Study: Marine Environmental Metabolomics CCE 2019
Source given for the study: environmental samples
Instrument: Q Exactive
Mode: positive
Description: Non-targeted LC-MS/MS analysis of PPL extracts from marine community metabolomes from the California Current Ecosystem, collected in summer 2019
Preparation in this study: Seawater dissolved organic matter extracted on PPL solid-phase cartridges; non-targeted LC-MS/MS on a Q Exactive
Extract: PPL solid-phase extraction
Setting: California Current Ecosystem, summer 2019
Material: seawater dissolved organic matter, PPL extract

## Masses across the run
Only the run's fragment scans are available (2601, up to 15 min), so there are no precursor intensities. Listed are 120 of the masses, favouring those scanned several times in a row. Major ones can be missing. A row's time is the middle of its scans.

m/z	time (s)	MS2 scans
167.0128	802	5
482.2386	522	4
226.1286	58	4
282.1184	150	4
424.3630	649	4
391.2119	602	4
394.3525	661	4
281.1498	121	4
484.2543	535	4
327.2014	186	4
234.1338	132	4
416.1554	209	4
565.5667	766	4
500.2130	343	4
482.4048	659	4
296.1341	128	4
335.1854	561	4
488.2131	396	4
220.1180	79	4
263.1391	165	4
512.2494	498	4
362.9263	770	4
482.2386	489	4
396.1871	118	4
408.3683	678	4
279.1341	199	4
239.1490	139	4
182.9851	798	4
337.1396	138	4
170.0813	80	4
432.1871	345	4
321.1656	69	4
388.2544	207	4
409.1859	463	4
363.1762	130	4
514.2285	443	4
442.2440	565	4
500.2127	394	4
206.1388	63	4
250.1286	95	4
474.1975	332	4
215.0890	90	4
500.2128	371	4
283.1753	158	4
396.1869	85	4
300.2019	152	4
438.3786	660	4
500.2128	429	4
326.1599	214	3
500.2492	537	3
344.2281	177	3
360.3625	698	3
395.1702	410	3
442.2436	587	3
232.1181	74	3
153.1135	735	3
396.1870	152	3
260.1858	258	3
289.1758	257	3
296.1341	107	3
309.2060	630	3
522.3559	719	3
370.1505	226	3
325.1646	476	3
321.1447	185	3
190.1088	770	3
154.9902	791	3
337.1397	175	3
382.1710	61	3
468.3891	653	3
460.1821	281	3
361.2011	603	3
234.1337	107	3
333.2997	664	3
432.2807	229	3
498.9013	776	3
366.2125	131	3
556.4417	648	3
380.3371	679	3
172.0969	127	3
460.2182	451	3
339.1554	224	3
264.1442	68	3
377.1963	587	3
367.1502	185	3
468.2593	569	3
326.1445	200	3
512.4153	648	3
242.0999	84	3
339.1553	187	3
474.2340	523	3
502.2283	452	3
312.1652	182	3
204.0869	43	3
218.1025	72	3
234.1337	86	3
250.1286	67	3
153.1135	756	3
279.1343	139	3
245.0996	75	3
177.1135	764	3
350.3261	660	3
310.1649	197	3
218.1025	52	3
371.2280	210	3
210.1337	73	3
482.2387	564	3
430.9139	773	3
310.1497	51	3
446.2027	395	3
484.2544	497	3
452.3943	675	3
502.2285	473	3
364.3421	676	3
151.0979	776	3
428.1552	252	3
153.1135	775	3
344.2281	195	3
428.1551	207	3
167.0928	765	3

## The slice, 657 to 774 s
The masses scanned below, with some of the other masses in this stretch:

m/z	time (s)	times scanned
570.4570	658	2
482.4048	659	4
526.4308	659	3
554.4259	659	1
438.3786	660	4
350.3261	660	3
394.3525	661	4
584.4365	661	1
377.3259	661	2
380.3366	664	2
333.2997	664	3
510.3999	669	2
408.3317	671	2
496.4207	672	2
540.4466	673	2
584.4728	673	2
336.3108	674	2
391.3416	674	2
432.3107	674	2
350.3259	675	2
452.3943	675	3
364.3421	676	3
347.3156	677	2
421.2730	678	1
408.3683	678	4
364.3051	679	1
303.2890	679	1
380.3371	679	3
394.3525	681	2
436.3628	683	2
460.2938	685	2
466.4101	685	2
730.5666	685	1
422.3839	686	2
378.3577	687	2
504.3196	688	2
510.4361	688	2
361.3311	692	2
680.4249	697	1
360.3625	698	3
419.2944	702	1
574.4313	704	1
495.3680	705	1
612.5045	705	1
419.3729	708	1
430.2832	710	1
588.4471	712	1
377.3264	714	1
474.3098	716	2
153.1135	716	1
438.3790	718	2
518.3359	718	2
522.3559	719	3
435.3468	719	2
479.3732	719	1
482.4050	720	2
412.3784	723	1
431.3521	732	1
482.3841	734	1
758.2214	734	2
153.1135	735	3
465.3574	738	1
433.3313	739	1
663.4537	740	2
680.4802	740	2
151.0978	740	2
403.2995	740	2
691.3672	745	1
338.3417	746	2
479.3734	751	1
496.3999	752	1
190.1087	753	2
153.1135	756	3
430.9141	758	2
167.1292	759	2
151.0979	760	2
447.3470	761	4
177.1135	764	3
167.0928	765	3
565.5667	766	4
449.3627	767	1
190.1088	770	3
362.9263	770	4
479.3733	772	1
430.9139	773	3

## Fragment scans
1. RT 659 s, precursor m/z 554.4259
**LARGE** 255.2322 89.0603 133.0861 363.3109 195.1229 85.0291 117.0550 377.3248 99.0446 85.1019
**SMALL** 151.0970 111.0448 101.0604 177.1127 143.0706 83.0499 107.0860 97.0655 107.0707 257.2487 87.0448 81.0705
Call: Likely formula C28H56O9 ([M+NH4]+, ion C28H60NO9+). Estimated probability 0.98.
Peak assignments: 81.0705 C6H9+; 83.0499 C5H7O+; 85.0291 C4H5O2+; 85.1019 C6H13+; 87.0448 C4H7O2+; 89.0603 C4H9O2+; 97.0655 C6H9O+; 99.0446 C5H7O2+; 101.0604 C5H9O2+; 107.0707 C4H11O3+; 107.0860 C8H11+; 111.0448 C6H7O2+; 117.0550 C5H9O3+; 133.0861 C6H13O3+; 143.0706 C7H11O3+; 151.0970 C6H15O4+; 177.1127 C8H17O4+; 195.1229 C8H19O5+; 255.2322 C16H31O2+; 257.2487 C16H33O2+; 363.3109 C20H43O5+

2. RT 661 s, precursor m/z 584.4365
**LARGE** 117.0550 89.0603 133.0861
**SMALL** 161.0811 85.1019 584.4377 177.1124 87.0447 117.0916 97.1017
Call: Tentatively CCCCCCCCCCCCOCCOCCOCCOCCOCCOCCOCCOCC(=O)OC or a related isomer (C29H58O10, [M+NH4]+). Estimated probability 0.60. Class: Carboxylic acids and derivatives.
Peak assignments: 85.1019 C6H13+; 87.0447 C4H7O2+; 89.0603 C4H9O2+; 117.0550 C5H9O3+; 117.0916 C6H13O2+; 133.0861 C6H13O3+; 161.0811 C7H13O4+; 177.1124 C8H17O4+; 584.4377 precursor

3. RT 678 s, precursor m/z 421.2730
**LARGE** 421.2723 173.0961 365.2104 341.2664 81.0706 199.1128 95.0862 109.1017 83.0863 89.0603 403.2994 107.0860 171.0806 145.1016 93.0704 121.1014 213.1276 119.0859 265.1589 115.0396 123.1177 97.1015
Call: Best ion formula, uncertain: C28H37O3+. This scan alone may not settle the call. Estimated probability 0.83.
Peak assignments: 81.0706 C6H9+; 83.0863 C6H11+; 93.0704 C7H9+; 95.0862 C7H11+; 97.1015 C7H13+; 107.0860 C8H11+; 109.1017 C8H13+; 115.0396 C5H7O3+; 119.0859 C9H11+; 121.1014 C9H13+; 123.1177 C9H15+; 145.1016 C11H13+; 171.0806 C12H11O+; 173.0961 C12H13O+; 199.1128 C14H15O+; 213.1276 C15H17O+; 265.1589 C19H21O+; 421.2723 precursor

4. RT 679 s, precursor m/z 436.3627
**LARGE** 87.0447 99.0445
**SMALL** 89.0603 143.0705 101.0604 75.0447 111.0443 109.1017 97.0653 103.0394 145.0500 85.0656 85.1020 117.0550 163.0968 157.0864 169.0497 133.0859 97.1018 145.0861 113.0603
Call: Likely formula C23H46O6 ([M+NH4]+, ion C23H50NO6+). This scan alone may not settle the call. Estimated probability 0.90.
Peak assignments: 75.0447 C3H7O2+; 87.0447 C4H7O2+; 97.0653 C6H9O+; 99.0445 C5H7O2+; 101.0604 C5H9O2+; 103.0394 C4H7O3+; 109.1017 C8H13+; 111.0443 C6H7O2+; 143.0705 C7H11O3+
Candidates for C23H46O6 [M+NH4]+, with the chance of each: 0.18 CCCCCCCCCCCCCCOCCOCCOCCOCC(=O)OC (in silico); 0.82 other

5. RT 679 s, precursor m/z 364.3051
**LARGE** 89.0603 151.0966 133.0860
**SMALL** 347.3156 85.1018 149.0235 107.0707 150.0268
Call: Tentatively 2-[2-(2-dodecoxyethoxy)ethoxy]ethyl formate, CCCCCCCCCCCCOCCOCCOCCOC=O or a related isomer (C19H38O5, [M+NH4]+). Estimated probability 0.58.
Peak assignments: 85.1018 C6H13+; 107.0707 C4H11O3+; 151.0966 C6H15O4+

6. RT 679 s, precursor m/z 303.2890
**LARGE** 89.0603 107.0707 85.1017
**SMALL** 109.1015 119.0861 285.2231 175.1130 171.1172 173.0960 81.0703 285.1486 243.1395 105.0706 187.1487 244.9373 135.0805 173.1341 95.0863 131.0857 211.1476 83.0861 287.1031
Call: Best ion formula, uncertain: C18H39O3+. Estimated probability 0.61.
Peak assignments: 81.0703 C6H9+; 83.0861 C6H11+; 85.1017 C6H13+; 95.0863 C7H11+; 107.0707 C4H11O3+; 109.1015 C8H13+
Candidates for C18H38O3 [M+H]+, with the chance of each: 0.29 2-(2-tetradecoxyethoxy)ethanol, CCCCCCCCCCCCCCOCCOCCO; 0.08 2-methoxy-3-tetradecoxypropan-1-ol, CCCCCCCCCCCCCCOCC(CO)OC; 0.04 1-methoxy-3-tetradecoxypropan-2-ol, CCCCCCCCCCCCCCOCC(O)COC; 0.59 other

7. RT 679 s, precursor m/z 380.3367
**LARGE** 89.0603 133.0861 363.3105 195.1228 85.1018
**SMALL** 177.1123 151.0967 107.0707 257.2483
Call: Likely 3,6,9,12-Tetraoxatetracosan-1-ol, CCCCCCCCCCCCOCCOCCOCCOCCO or a close isomer (C20H42O5, [M+NH4]+). Estimated probability 0.83. Class: Organooxygen compounds.
Peak assignments: 85.1018 C6H13+; 107.0707 C4H11O3+; 151.0967 C6H15O4+; 195.1228 C8H19O5+; 363.3105 C20H43O5+ (loss of NH3)

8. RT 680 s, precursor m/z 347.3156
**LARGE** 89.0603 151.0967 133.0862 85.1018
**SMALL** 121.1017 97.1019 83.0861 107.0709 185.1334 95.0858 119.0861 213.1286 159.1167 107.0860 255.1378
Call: Likely 2-[2-(2-tetradecoxyethoxy)ethoxy]ethanol, CCCCCCCCCCCCCCOCCOCCOCCO or a close isomer (C20H42O4, [M+H]+). Estimated probability 0.71. Class: Organooxygen compounds.
Peak assignments: 83.0861 C6H11+; 85.1018 C6H13+; 97.1019 C7H13+; 107.0709 C4H11O3+; 121.1017 C9H13+; 151.0967 C6H15O4+

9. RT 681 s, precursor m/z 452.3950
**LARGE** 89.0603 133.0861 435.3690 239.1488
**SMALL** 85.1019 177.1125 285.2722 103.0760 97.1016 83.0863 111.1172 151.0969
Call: Likely CCCCCCCCCCCCCCOCCOCCOCCOCCOCCO or a close isomer (C24H50O6, [M+NH4]+). Estimated probability 0.71. Class: Organooxygen compounds.
Peak assignments: 85.1019 C6H13+; 97.1016 C7H13+; 103.0760 C5H11O2+; 239.1488 C10H23O6+; 435.3690 C24H51O6+ (loss of NH3)

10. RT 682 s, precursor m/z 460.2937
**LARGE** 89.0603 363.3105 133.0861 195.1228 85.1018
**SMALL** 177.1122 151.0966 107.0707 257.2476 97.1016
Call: Likely CCCCCCCCCCCCOCCOCCOCCOCCOS(=O)(=O)O or a close isomer (C20H42O8S, [M+NH4]+). Estimated probability 0.75. Class: Organic sulfuric acids and derivatives.
Peak assignments: 85.1018 C6H13+; 89.0603 C4H9O2+; 107.0707 C4H11O3+; 133.0861 C6H13O3+; 151.0966 C6H15O4+; 177.1122 C8H17O4+; 195.1228 C8H19O5+; 257.2476 C16H33O2+; 363.3105 C20H43O5+ (loss of H3NO3S)

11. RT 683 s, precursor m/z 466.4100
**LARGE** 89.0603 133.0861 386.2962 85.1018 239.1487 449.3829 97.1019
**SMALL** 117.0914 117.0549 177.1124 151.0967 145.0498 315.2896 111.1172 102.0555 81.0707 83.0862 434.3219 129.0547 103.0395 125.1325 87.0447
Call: Tentatively CCCCCCCCCCCCCCCOCCOCCOCCOCCOCCO or a related isomer (C25H52O6, [M+NH4]+). Estimated probability 0.52.
Peak assignments: 81.0707 C6H9+; 83.0862 C6H11+; 85.1018 C6H13+; 87.0447 C4H7O2+; 97.1019 C7H13+; 103.0395 C4H7O3+; 111.1172 C8H15+; 117.0549 C5H9O3+; 117.0914 C6H13O2+; 125.1325 C9H17+; 129.0547 C6H9O3+; 145.0498 C6H9O4+; 151.0967 C6H15O4+; 239.1487 C10H23O6+; 449.3829 C25H53O6+ (loss of NH3)
Candidates for C25H52O6 [M+NH4]+, with the chance of each: 0.27 CCCCCCCCCCCCCCCOCCOCCOCCOCCOCCO; 0.73 other

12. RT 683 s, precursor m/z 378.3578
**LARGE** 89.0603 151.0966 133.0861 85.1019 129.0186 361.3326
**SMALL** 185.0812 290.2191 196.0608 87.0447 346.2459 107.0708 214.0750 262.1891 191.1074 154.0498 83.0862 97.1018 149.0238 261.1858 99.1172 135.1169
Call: Tentatively 2-[2-(2-pentadecoxyethoxy)ethoxy]ethanol, CCCCCCCCCCCCCCCOCCOCCOCCO or a related isomer (C21H44O4, [M+NH4]+). Estimated probability 0.63.
Peak assignments: 83.0862 C6H11+; 85.1019 C6H13+; 87.0447 C4H7O2+; 107.0708 C4H11O3+; 151.0966 C6H15O4+; 361.3326 C21H45O4+ (loss of NH3)

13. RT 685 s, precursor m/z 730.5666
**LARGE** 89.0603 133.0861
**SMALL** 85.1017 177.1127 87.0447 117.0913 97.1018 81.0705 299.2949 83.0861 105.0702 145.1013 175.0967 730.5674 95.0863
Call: Tentatively CCCCCCCCCCCCCCCOCCOCCOCCOCCOCCOCCOCCOCCOCCOCCOCCO or a related isomer (C37H76O12, [M+NH4]+). Estimated probability 0.52.
Peak assignments: 81.0705 C6H9+; 85.1017 C6H13+; 87.0447 C4H7O2+; 89.0603 C4H9O2+; 97.1018 C7H13+; 117.0913 C6H13O2+; 133.0861 C6H13O3+; 177.1127 C8H17O4+; 730.5674 precursor
Candidates for C37H76O12 [M+NH4]+, with the chance of each: 0.41 CCCCCCCCCCCCCCCOCCOCCOCCOCCOCCOCCOCCOCCOCCOCCOCCO; 0.59 other

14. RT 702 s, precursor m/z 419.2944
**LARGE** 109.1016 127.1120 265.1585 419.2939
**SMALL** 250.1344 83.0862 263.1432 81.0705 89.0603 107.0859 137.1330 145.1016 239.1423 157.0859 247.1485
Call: Best ion formula, uncertain: C29H39O2+. This ion alone may not settle the call. Estimated probability 0.89.
Peak assignments: 81.0705 C6H9+; 83.0862 C6H11+; 109.1016 C8H13+; 127.1120 C8H15O+; 263.1432 C19H19O+; 265.1585 C19H21O+; 419.2939 precursor

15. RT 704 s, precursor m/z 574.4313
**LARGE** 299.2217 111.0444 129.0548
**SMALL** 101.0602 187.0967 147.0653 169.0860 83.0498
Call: Ion formula C31H60NO8+; adduct and structure open. Estimated probability 0.98.
Peak assignments: 83.0498 C5H7O+; 101.0602 C5H9O2+; 111.0444 C6H7O2+; 129.0548 C6H9O3+; 147.0653 C6H11O4+; 169.0860 C9H13O3+; 187.0967 C9H15O4+; 299.2217 C17H31O4+

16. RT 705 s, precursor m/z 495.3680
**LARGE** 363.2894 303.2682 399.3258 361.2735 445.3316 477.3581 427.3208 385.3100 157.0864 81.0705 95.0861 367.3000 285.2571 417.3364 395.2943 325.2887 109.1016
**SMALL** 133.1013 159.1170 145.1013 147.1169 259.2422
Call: Likely formula C29H50O6 ([M+H]+, ion C29H51O6+). Estimated probability 0.95.
Peak assignments: 81.0705 C6H9+; 95.0861 C7H11+; 109.1016 C8H13+; 133.1013 C10H13+; 145.1013 C11H13+; 147.1169 C11H15+; 157.0864 C8H13O3+; 159.1170 C12H15+; 259.2422 C19H31+; 303.2682 C21H35O+; 361.2735 C23H37O3+; 363.2894 C23H39O3+; 367.3000 C26H39O+; 385.3100 C26H41O2+; 395.2943 C27H39O2+; 399.3258 C27H43O2+; 417.3364 C27H45O3+ (loss of C2H6O3); 427.3208 C28H43O3+; 445.3316 C28H45O4+; 477.3581 C29H49O5+ (loss of H2O)

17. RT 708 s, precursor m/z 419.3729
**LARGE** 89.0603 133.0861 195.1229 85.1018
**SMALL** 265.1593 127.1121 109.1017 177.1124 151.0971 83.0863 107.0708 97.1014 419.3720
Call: Likely 2-[2-[2-(2-hexadecoxyethoxy)ethoxy]ethoxy]ethanol, CCCCCCCCCCCCCCCCOCCOCCOCCOCCO or a close isomer (C24H50O5, [M+H]+). Estimated probability 0.75.
Peak assignments: 83.0863 C6H11+; 85.1018 C6H13+; 97.1014 C7H13+; 107.0708 C4H11O3+; 109.1017 C8H13+; 127.1121 C8H15O+; 151.0971 C6H15O4+; 195.1229 C8H19O5+; 419.3720 precursor

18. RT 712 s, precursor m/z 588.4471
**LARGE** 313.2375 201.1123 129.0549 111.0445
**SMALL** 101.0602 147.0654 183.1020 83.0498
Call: Likely formula C32H58O8 ([M+NH4]+, ion C32H62NO8+). Estimated probability 0.98.
Peak assignments: 101.0602 C5H9O2+; 111.0445 C6H7O2+; 129.0549 C6H9O3+; 147.0654 C6H11O4+; 183.1020 C10H15O3+; 201.1123 C10H17O4+; 313.2375 C18H33O4+

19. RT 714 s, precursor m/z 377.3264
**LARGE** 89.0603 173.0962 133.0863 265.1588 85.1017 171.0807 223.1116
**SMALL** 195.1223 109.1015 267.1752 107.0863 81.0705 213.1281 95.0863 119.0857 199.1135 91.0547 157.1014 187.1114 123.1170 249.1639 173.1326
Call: Best ion formula, uncertain: C21H45O5+. Estimated probability 0.57.
Peak assignments: 81.0705 C6H9+; 85.1017 C6H13+; 91.0547 C7H7+; 95.0863 C7H11+; 107.0863 C8H11+; 109.1015 C8H13+; 119.0857 C9H11+; 123.1170 C9H15+; 173.1326 C13H17+; 195.1223 C8H19O5+
Candidates for C21H44O5 [M+H]+, with the chance of each: 0.37 2-[2-[2-(2-tridecoxyethoxy)ethoxy]ethoxy]ethanol, CCCCCCCCCCCCCOCCOCCOCCOCCO; 0.04 2-[2-[2-[2-(11-methyldodecoxy)ethoxy]ethoxy]ethoxy]ethanol, CC(C)CCCCCCCCCCOCCOCCOCCOCCO; 0.59 other

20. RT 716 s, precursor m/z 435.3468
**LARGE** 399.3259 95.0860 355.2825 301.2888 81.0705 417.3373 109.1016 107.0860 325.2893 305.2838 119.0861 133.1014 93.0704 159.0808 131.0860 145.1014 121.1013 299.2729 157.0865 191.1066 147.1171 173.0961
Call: Ion formula C27H47O4+; adduct and structure open. Estimated probability 1.00.
Peak assignments: 81.0705 C6H9+; 93.0704 C7H9+; 95.0860 C7H11+; 107.0860 C8H11+; 109.1016 C8H13+; 119.0861 C9H11+; 121.1013 C9H13+; 131.0860 C10H11+; 133.1014 C10H13+; 145.1014 C11H13+; 147.1171 C11H15+; 157.0865 C8H13O3+; 159.0808 C11H11O+; 173.0961 C12H13O+; 191.1066 C12H15O2+; 299.2729 C22H35+; 301.2888 C22H37+; 305.2838 C21H37O+; 325.2893 C24H37+; 399.3259 C27H43O2+ (loss of 2 H2O); 417.3373 C27H45O3+ (loss of H2O)

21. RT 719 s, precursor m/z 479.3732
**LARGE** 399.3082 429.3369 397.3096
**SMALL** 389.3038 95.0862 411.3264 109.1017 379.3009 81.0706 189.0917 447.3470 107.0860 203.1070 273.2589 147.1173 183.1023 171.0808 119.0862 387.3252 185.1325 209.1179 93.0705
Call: Best ion formula, uncertain: C29H51O5+.

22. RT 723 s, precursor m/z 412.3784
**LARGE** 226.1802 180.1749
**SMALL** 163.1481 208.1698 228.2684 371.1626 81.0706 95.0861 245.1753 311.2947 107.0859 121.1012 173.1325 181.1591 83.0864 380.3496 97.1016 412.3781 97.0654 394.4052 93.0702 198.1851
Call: Likely formula C25H49NO3 ([M+H]+, ion C25H50NO3+). Estimated probability 0.91. Class: Fatty Acyls.
Peak assignments: 81.0706 C6H9+; 83.0864 C6H11+; 95.0861 C7H11+; 97.1016 C7H13+; 107.0859 C8H11+; 121.1012 C9H13+; 163.1481 C12H19+; 173.1325 C13H17+; 180.1749 C12H22N+; 181.1591 C12H21O+; 208.1698 C13H22NO+; 226.1802 C13H24NO2+; 228.2684 C15H34N+; 311.2947 C20H39O2+; 412.3781 precursor
Candidates for C25H49NO3 [M+H]+, with the chance of each: 0.09 CCCCCCCCCCCCOC(=O)CCCCCCCCCCCC(N)=O (in silico); 0.07 CCCCCCCCCCCCNC(=O)CCCCCCCCCCCC(=O)O (in silico); 0.84 other

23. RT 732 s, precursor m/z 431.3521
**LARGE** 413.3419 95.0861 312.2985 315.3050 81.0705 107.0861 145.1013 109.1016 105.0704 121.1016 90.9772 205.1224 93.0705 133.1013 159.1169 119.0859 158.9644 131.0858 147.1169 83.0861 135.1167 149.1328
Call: Ion formula C28H47O3+; adduct and structure open. This ion alone may not settle the call. Estimated probability 0.95.
Peak assignments: 81.0705 C6H9+; 83.0861 C6H11+; 93.0705 C7H9+; 95.0861 C7H11+; 105.0704 C8H9+; 107.0861 C8H11+; 109.1016 C8H13+; 119.0859 C9H11+; 121.1016 C9H13+; 131.0858 C10H11+; 133.1013 C10H13+; 135.1167 C10H15+; 145.1013 C11H13+; 147.1169 C11H15+; 149.1328 C11H17+; 159.1169 C12H15+; 205.1224 C13H17O2+; 315.3050 C23H39+; 413.3419 C28H45O2+ (loss of H2O)

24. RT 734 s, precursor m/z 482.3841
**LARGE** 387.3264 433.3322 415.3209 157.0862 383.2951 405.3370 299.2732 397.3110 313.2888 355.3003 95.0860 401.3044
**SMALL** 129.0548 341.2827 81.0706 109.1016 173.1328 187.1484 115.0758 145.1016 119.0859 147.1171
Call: Likely formula C28H48O5 ([M+NH4]+, ion C28H52NO5+). Estimated probability 0.97.
Peak assignments: 81.0706 C6H9+; 95.0860 C7H11+; 109.1016 C8H13+; 115.0758 C6H11O2+; 119.0859 C9H11+; 129.0548 C6H9O3+; 145.1016 C11H13+; 147.1171 C11H15+; 157.0862 C8H13O3+; 173.1328 C13H17+; 187.1484 C14H19+; 355.3003 C25H39O+; 383.2951 C26H39O2+; 387.3264 C26H43O2+; 397.3110 C27H41O2+; 401.3044 C26H41O3+; 405.3370 C26H45O3+ (loss of C2H7NO2); 415.3209 C27H43O3+; 433.3322 C27H45O4+

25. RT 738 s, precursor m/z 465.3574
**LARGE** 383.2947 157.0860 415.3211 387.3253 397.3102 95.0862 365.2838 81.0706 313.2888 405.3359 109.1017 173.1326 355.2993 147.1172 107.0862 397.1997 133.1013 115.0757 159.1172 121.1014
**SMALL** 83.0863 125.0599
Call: Appears at about the same time as scan 24, and the two masses fit one molecule, C28H48O5, as [M+NH4]+ there and [M+H]+ here. The ion is then C28H49O5+.
Peak assignments: 81.0706 C6H9+; 83.0863 C6H11+; 95.0862 C7H11+; 107.0862 C8H11+; 109.1017 C8H13+; 115.0757 C6H11O2+; 121.1014 C9H13+; 125.0599 C7H9O2+; 133.1013 C10H13+; 147.1172 C11H15+; 157.0860 C8H13O3+; 159.1172 C12H15+; 173.1326 C13H17+; 313.2888 C23H37+; 355.2993 C25H39O+; 365.2838 C26H37O+; 383.2947 C26H39O2+; 387.3253 C26H43O2+ (loss of C2H6O3); 397.3102 C27H41O2+; 405.3359 C26H45O3+ (loss of C2H4O2); 415.3211 C27H43O3+

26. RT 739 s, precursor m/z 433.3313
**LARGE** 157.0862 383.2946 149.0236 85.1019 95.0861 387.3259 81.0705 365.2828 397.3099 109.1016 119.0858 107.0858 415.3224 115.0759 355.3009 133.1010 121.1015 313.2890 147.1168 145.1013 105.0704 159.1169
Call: Ion formula C27H45O4+; adduct and structure open. Estimated probability 0.96.
Peak assignments: 81.0705 C6H9+; 85.1019 C6H13+; 95.0861 C7H11+; 105.0704 C8H9+; 107.0858 C8H11+; 109.1016 C8H13+; 115.0759 C6H11O2+; 119.0858 C9H11+; 121.1015 C9H13+; 133.1010 C10H13+; 145.1013 C11H13+; 147.1168 C11H15+; 149.0236 C8H5O3+; 157.0862 C8H13O3+; 159.1169 C12H15+; 313.2890 C23H37+; 355.3009 C25H39O+ (loss of C2H6O3); 383.2946 C26H39O2+; 387.3259 C26H43O2+ (loss of CH2O2); 397.3099 C27H41O2+ (loss of 2 H2O); 415.3224 C27H43O3+ (loss of H2O)

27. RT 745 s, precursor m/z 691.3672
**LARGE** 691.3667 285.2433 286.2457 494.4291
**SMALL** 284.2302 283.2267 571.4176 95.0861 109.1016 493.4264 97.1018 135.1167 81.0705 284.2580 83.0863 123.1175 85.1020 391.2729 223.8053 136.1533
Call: Fragments with one fitting formula: 135.1167 C10H15+, 123.1175 C9H15+, 109.1016 C8H13+, 97.1018 C7H13+, 95.0861 C7H11+, 83.0863 C6H11+, 81.0705 C6H9+. No confident formula. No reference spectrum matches.

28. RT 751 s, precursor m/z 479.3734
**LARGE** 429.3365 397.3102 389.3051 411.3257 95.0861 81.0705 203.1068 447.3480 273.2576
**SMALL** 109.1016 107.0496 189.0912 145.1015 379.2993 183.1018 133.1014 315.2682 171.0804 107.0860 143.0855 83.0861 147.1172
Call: Ion formula C29H51O5+; adduct and structure open. Estimated probability 1.00.
Peak assignments: 81.0705 C6H9+; 83.0861 C6H11+; 95.0861 C7H11+; 107.0496 C7H7O+; 107.0860 C8H11+; 109.1016 C8H13+; 133.1014 C10H13+; 143.0855 C11H11+; 145.1015 C11H13+; 147.1172 C11H15+; 171.0804 C12H11O+; 183.1018 C10H15O3+; 189.0912 C12H13O2+; 203.1068 C13H15O2+; 273.2576 C20H33+; 315.2682 C22H35O+; 379.2993 C27H39O+; 389.3051 C25H41O3+ (loss of C4H10O2); 397.3102 C27H41O2+; 411.3257 C28H43O2+; 429.3365 C28H45O3+; 447.3480 C28H47O4+ (loss of CH4O)

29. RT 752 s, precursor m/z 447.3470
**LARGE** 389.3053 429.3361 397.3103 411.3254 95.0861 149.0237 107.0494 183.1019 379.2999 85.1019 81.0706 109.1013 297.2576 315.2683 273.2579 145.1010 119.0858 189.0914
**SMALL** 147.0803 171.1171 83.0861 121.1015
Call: Ion formula C28H47O4+; adduct and structure open. Estimated probability 1.00.
Peak assignments: 81.0706 C6H9+; 83.0861 C6H11+; 85.1019 C6H13+; 95.0861 C7H11+; 107.0494 C7H7O+; 109.1013 C8H13+; 119.0858 C9H11+; 121.1015 C9H13+; 145.1010 C11H13+; 147.0803 C10H11O+; 149.0237 C8H5O3+; 171.1171 C13H15+; 183.1019 C10H15O3+; 189.0914 C12H13O2+; 273.2579 C20H33+; 297.2576 C22H33+; 315.2683 C22H35O+; 379.2999 C27H39O+; 389.3053 C25H41O3+ (loss of C3H6O); 397.3103 C27H41O2+; 411.3254 C28H43O2+ (loss of 2 H2O); 429.3361 C28H45O3+ (loss of H2O)

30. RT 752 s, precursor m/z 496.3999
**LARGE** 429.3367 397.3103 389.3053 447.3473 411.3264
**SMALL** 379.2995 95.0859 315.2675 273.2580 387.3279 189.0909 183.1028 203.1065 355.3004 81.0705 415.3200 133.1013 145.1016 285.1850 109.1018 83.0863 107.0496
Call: Likely formula C29H50O5 ([M+NH4]+, ion C29H54NO5+). Estimated probability 0.99.
Peak assignments: 81.0705 C6H9+; 83.0863 C6H11+; 95.0859 C7H11+; 107.0496 C7H7O+; 109.1018 C8H13+; 133.1013 C10H13+; 145.1016 C11H13+; 183.1028 C10H15O3+; 189.0909 C12H13O2+; 203.1065 C13H15O2+; 273.2580 C20H33+; 379.2995 C27H39O+; 387.3279 C26H43O2+; 397.3103 C27H41O2+; 411.3264 C28H43O2+; 415.3200 C27H43O3+; 429.3367 C28H45O3+; 447.3473 C28H47O4+

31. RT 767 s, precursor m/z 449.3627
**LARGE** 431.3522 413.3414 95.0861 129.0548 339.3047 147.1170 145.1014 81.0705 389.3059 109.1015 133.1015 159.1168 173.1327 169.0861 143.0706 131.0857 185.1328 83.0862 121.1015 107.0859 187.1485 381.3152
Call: Ion formula C28H49O4+; adduct and structure open. Estimated probability 0.98.
Peak assignments: 81.0705 C6H9+; 83.0862 C6H11+; 95.0861 C7H11+; 107.0859 C8H11+; 109.1015 C8H13+; 121.1015 C9H13+; 129.0548 C6H9O3+; 131.0857 C10H11+; 133.1015 C10H13+; 143.0706 C7H11O3+; 145.1014 C11H13+; 147.1170 C11H15+; 159.1168 C12H15+; 169.0861 C9H13O3+; 173.1327 C13H17+; 185.1328 C14H17+; 187.1485 C14H19+; 339.3047 C25H39+; 381.3152 C27H41O+; 389.3059 C25H41O3+ (loss of C3H8O); 413.3414 C28H45O2+ (loss of 2 H2O); 431.3522 C28H47O3+ (loss of H2O)

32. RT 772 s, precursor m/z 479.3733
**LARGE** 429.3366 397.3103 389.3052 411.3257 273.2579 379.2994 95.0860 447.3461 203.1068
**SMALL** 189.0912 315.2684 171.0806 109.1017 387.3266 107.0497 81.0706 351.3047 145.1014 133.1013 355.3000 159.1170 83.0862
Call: Likely formula C29H50O5 ([M+H]+, ion C29H51O5+). Estimated probability 0.96.
Peak assignments: 81.0706 C6H9+; 83.0862 C6H11+; 95.0860 C7H11+; 107.0497 C7H7O+; 109.1017 C8H13+; 133.1013 C10H13+; 145.1014 C11H13+; 159.1170 C12H15+; 171.0806 C12H11O+; 189.0912 C12H13O2+; 203.1068 C13H15O2+; 273.2579 C20H33+; 315.2684 C22H35O+; 351.3047 C26H39+; 379.2994 C27H39O+; 387.3266 C26H43O2+ (loss of C3H8O3); 389.3052 C25H41O3+ (loss of C4H10O2); 397.3103 C27H41O2+; 411.3257 C28H43O2+; 429.3366 C28H45O3+; 447.3461 C28H47O4+ (loss of CH4O)

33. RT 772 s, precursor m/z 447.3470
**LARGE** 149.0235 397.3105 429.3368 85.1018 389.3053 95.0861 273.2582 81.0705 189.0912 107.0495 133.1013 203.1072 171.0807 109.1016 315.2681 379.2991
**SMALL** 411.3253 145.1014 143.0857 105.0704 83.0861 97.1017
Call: Ion formula C28H47O4+; adduct and structure open. Estimated probability 1.00.
Peak assignments: 81.0705 C6H9+; 83.0861 C6H11+; 85.1018 C6H13+; 95.0861 C7H11+; 97.1017 C7H13+; 105.0704 C8H9+; 107.0495 C7H7O+; 109.1016 C8H13+; 133.1013 C10H13+; 143.0857 C11H11+; 145.1014 C11H13+; 149.0235 C8H5O3+; 171.0807 C12H11O+; 189.0912 C12H13O2+; 203.1072 C13H15O2+; 273.2582 C20H33+; 315.2681 C22H35O+; 379.2991 C27H39O+; 389.3053 C25H41O3+ (loss of C3H6O); 397.3105 C27H41O2+; 411.3253 C28H43O2+ (loss of 2 H2O); 429.3368 C28H45O3+ (loss of H2O)

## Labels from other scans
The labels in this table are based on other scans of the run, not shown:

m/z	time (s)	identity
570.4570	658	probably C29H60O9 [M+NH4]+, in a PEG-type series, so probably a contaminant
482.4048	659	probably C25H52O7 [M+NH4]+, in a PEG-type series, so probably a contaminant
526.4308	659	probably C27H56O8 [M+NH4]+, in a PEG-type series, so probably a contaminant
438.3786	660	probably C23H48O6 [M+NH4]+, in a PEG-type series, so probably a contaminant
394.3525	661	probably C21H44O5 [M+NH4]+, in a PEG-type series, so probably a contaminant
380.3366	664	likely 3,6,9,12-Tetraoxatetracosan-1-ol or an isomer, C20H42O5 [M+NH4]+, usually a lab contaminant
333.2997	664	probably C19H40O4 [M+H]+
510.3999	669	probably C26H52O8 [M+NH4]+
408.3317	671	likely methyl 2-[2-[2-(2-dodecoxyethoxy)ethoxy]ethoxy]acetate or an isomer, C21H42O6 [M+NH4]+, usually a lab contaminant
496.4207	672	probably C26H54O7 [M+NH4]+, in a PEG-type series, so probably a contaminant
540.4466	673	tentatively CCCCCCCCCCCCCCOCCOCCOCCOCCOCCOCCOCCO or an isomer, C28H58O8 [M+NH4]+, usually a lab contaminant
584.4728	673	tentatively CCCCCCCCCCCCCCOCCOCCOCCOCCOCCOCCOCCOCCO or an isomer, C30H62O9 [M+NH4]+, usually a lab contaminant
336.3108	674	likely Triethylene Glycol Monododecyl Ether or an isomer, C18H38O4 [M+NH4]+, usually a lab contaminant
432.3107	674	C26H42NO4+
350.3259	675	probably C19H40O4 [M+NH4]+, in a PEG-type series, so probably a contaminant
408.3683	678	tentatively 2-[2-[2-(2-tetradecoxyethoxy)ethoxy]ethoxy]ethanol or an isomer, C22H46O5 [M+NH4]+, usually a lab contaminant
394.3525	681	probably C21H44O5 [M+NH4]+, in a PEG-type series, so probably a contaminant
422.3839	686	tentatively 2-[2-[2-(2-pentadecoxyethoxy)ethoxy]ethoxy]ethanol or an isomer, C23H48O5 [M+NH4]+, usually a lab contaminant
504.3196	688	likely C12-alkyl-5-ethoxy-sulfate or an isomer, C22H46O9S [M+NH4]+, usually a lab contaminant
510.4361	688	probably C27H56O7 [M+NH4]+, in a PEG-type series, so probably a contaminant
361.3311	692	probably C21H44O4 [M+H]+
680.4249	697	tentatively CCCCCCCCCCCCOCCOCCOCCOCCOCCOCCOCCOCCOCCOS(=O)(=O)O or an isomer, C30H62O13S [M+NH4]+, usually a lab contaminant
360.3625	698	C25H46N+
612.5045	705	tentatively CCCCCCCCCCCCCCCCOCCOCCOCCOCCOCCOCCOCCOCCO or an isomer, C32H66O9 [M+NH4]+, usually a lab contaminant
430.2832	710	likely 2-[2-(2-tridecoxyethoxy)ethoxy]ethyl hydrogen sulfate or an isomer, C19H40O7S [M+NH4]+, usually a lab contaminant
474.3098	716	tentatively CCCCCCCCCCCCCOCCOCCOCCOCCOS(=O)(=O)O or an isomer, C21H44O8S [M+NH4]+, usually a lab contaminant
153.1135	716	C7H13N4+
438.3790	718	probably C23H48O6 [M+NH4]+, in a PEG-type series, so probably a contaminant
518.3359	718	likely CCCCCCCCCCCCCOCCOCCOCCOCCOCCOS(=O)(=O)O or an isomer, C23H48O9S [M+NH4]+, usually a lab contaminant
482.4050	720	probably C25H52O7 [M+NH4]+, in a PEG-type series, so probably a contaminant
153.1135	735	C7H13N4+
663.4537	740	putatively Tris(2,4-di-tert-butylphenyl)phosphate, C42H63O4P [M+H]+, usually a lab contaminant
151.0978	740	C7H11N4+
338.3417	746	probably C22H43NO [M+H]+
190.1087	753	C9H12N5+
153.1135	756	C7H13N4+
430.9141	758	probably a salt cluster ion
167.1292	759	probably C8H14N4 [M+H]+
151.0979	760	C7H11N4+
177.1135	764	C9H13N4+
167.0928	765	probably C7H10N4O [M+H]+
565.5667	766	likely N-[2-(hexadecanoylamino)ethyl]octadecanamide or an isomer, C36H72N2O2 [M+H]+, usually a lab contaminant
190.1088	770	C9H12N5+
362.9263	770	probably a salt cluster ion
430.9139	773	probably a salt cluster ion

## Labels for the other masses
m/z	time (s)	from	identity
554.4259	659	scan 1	probably C28H56O9 [M+NH4]+
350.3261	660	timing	probably [M+NH4]+ of the molecule that gives 333.2997 (C19H40O4)
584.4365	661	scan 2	tentatively CCCCCCCCCCCCOCCOCCOCCOCCOCCOCCOCCOCC(=O)OC or an isomer, C29H58O10 [M+NH4]+, usually a lab contaminant
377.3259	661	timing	probably [M+H]+ of the molecule that gives 394.3525 (C21H44O5), in a PEG-type series, so probably a contaminant
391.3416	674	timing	probably [M+H]+ of the molecule that gives 408.3683 (C22H46O5), usually a lab contaminant
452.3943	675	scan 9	likely CCCCCCCCCCCCCCOCCOCCOCCOCCOCCO or an isomer, C24H50O6 [M+NH4]+, usually a lab contaminant
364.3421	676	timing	probably [M+NH4]+ of the molecule that gives 347.3156 (likely 2-[2-(2-tetradecoxyethoxy)ethoxy]ethanol or an isomer), usually a lab contaminant
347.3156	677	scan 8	likely 2-[2-(2-tetradecoxyethoxy)ethoxy]ethanol or an isomer, C20H42O4 [M+H]+, usually a lab contaminant
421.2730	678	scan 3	tentatively C28H37O3+
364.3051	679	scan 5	tentatively 2-[2-(2-dodecoxyethoxy)ethoxy]ethyl formate or an isomer, C19H38O5 [M+NH4]+, usually a lab contaminant
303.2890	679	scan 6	tentatively C18H39O3+
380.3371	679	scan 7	likely 3,6,9,12-Tetraoxatetracosan-1-ol or an isomer, C20H42O5 [M+NH4]+, usually a lab contaminant
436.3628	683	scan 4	probably C23H46O6 [M+NH4]+
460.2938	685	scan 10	likely CCCCCCCCCCCCOCCOCCOCCOCCOS(=O)(=O)O or an isomer, C20H42O8S [M+NH4]+, usually a lab contaminant
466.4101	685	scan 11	tentatively CCCCCCCCCCCCCCCOCCOCCOCCOCCOCCO or an isomer, C25H52O6 [M+NH4]+, usually a lab contaminant
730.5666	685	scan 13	tentatively CCCCCCCCCCCCCCCOCCOCCOCCOCCOCCOCCOCCOCCOCCOCCOCCO or an isomer, C37H76O12 [M+NH4]+, usually a lab contaminant
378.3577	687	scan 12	tentatively 2-[2-(2-pentadecoxyethoxy)ethoxy]ethanol or an isomer, C21H44O4 [M+NH4]+, usually a lab contaminant
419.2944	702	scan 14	tentatively C29H39O2+
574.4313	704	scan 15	C31H60NO8+
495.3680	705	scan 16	probably C29H50O6 [M+H]+
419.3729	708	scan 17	likely 2-[2-[2-(2-hexadecoxyethoxy)ethoxy]ethoxy]ethanol or an isomer, C24H50O5 [M+H]+, usually a lab contaminant
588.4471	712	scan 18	probably C32H58O8 [M+NH4]+
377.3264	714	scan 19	tentatively C21H45O5+
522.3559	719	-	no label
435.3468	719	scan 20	C27H47O4+
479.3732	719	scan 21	tentatively C29H51O5+
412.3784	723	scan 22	probably C25H49NO3 [M+H]+
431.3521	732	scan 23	probably C28H47O3+
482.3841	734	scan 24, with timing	probably [M+NH4]+ of the molecule that gives 465.3574 (C28H48O5)
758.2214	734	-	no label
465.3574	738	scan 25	probably C28H48O5 [M+H]+
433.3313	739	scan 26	C27H45O4+
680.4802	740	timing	probably [M+NH4]+ of the molecule that gives 663.4537 (putatively Tris(2,4-di-tert-butylphenyl)phosphate), usually a lab contaminant
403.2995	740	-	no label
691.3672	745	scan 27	no label
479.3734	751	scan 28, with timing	probably [M+H]+ of the molecule that gives 496.3999 (C29H50O5)
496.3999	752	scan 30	probably C29H50O5 [M+NH4]+
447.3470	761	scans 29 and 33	C28H47O4+
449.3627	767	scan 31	C28H49O4+
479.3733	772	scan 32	probably C29H50O5 [M+H]+

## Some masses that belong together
- At 661 s, 2 masses probably come from one molecule, C21H44O5, in a PEG-type series, so probably a contaminant: 394.3525 [M+NH4]+ and 377.3259 [M+H]+.
- At 664 s, 2 masses probably come from one molecule, C19H40O4: 333.2997 [M+H]+ and 350.3261 [M+NH4]+.
- At 677 s, 2 masses probably come from one molecule, likely 2-[2-(2-tetradecoxyethoxy)ethoxy]ethanol or an isomer (C20H42O4), usually a lab contaminant: 347.3156 [M+H]+ and 364.3421 [M+NH4]+.
- At 678 s, 2 masses probably come from one molecule, tentatively 2-[2-[2-(2-tetradecoxyethoxy)ethoxy]ethoxy]ethanol or an isomer (C22H46O5), usually a lab contaminant: 408.3683 [M+NH4]+ and 391.3416 [M+H]+.
- At 738 s, 2 masses probably come from one molecule, C28H48O5: 465.3574 [M+H]+ and 482.3841 [M+NH4]+.
- At 740 s, 2 masses probably come from one molecule, putatively Tris(2,4-di-tert-butylphenyl)phosphate (C42H63O4P), usually a lab contaminant: 663.4537 [M+H]+ and 680.4802 [M+NH4]+.
- At 752 s, 2 masses probably come from one molecule, C29H50O5: 496.3999 [M+NH4]+ and 479.3734 [M+H]+.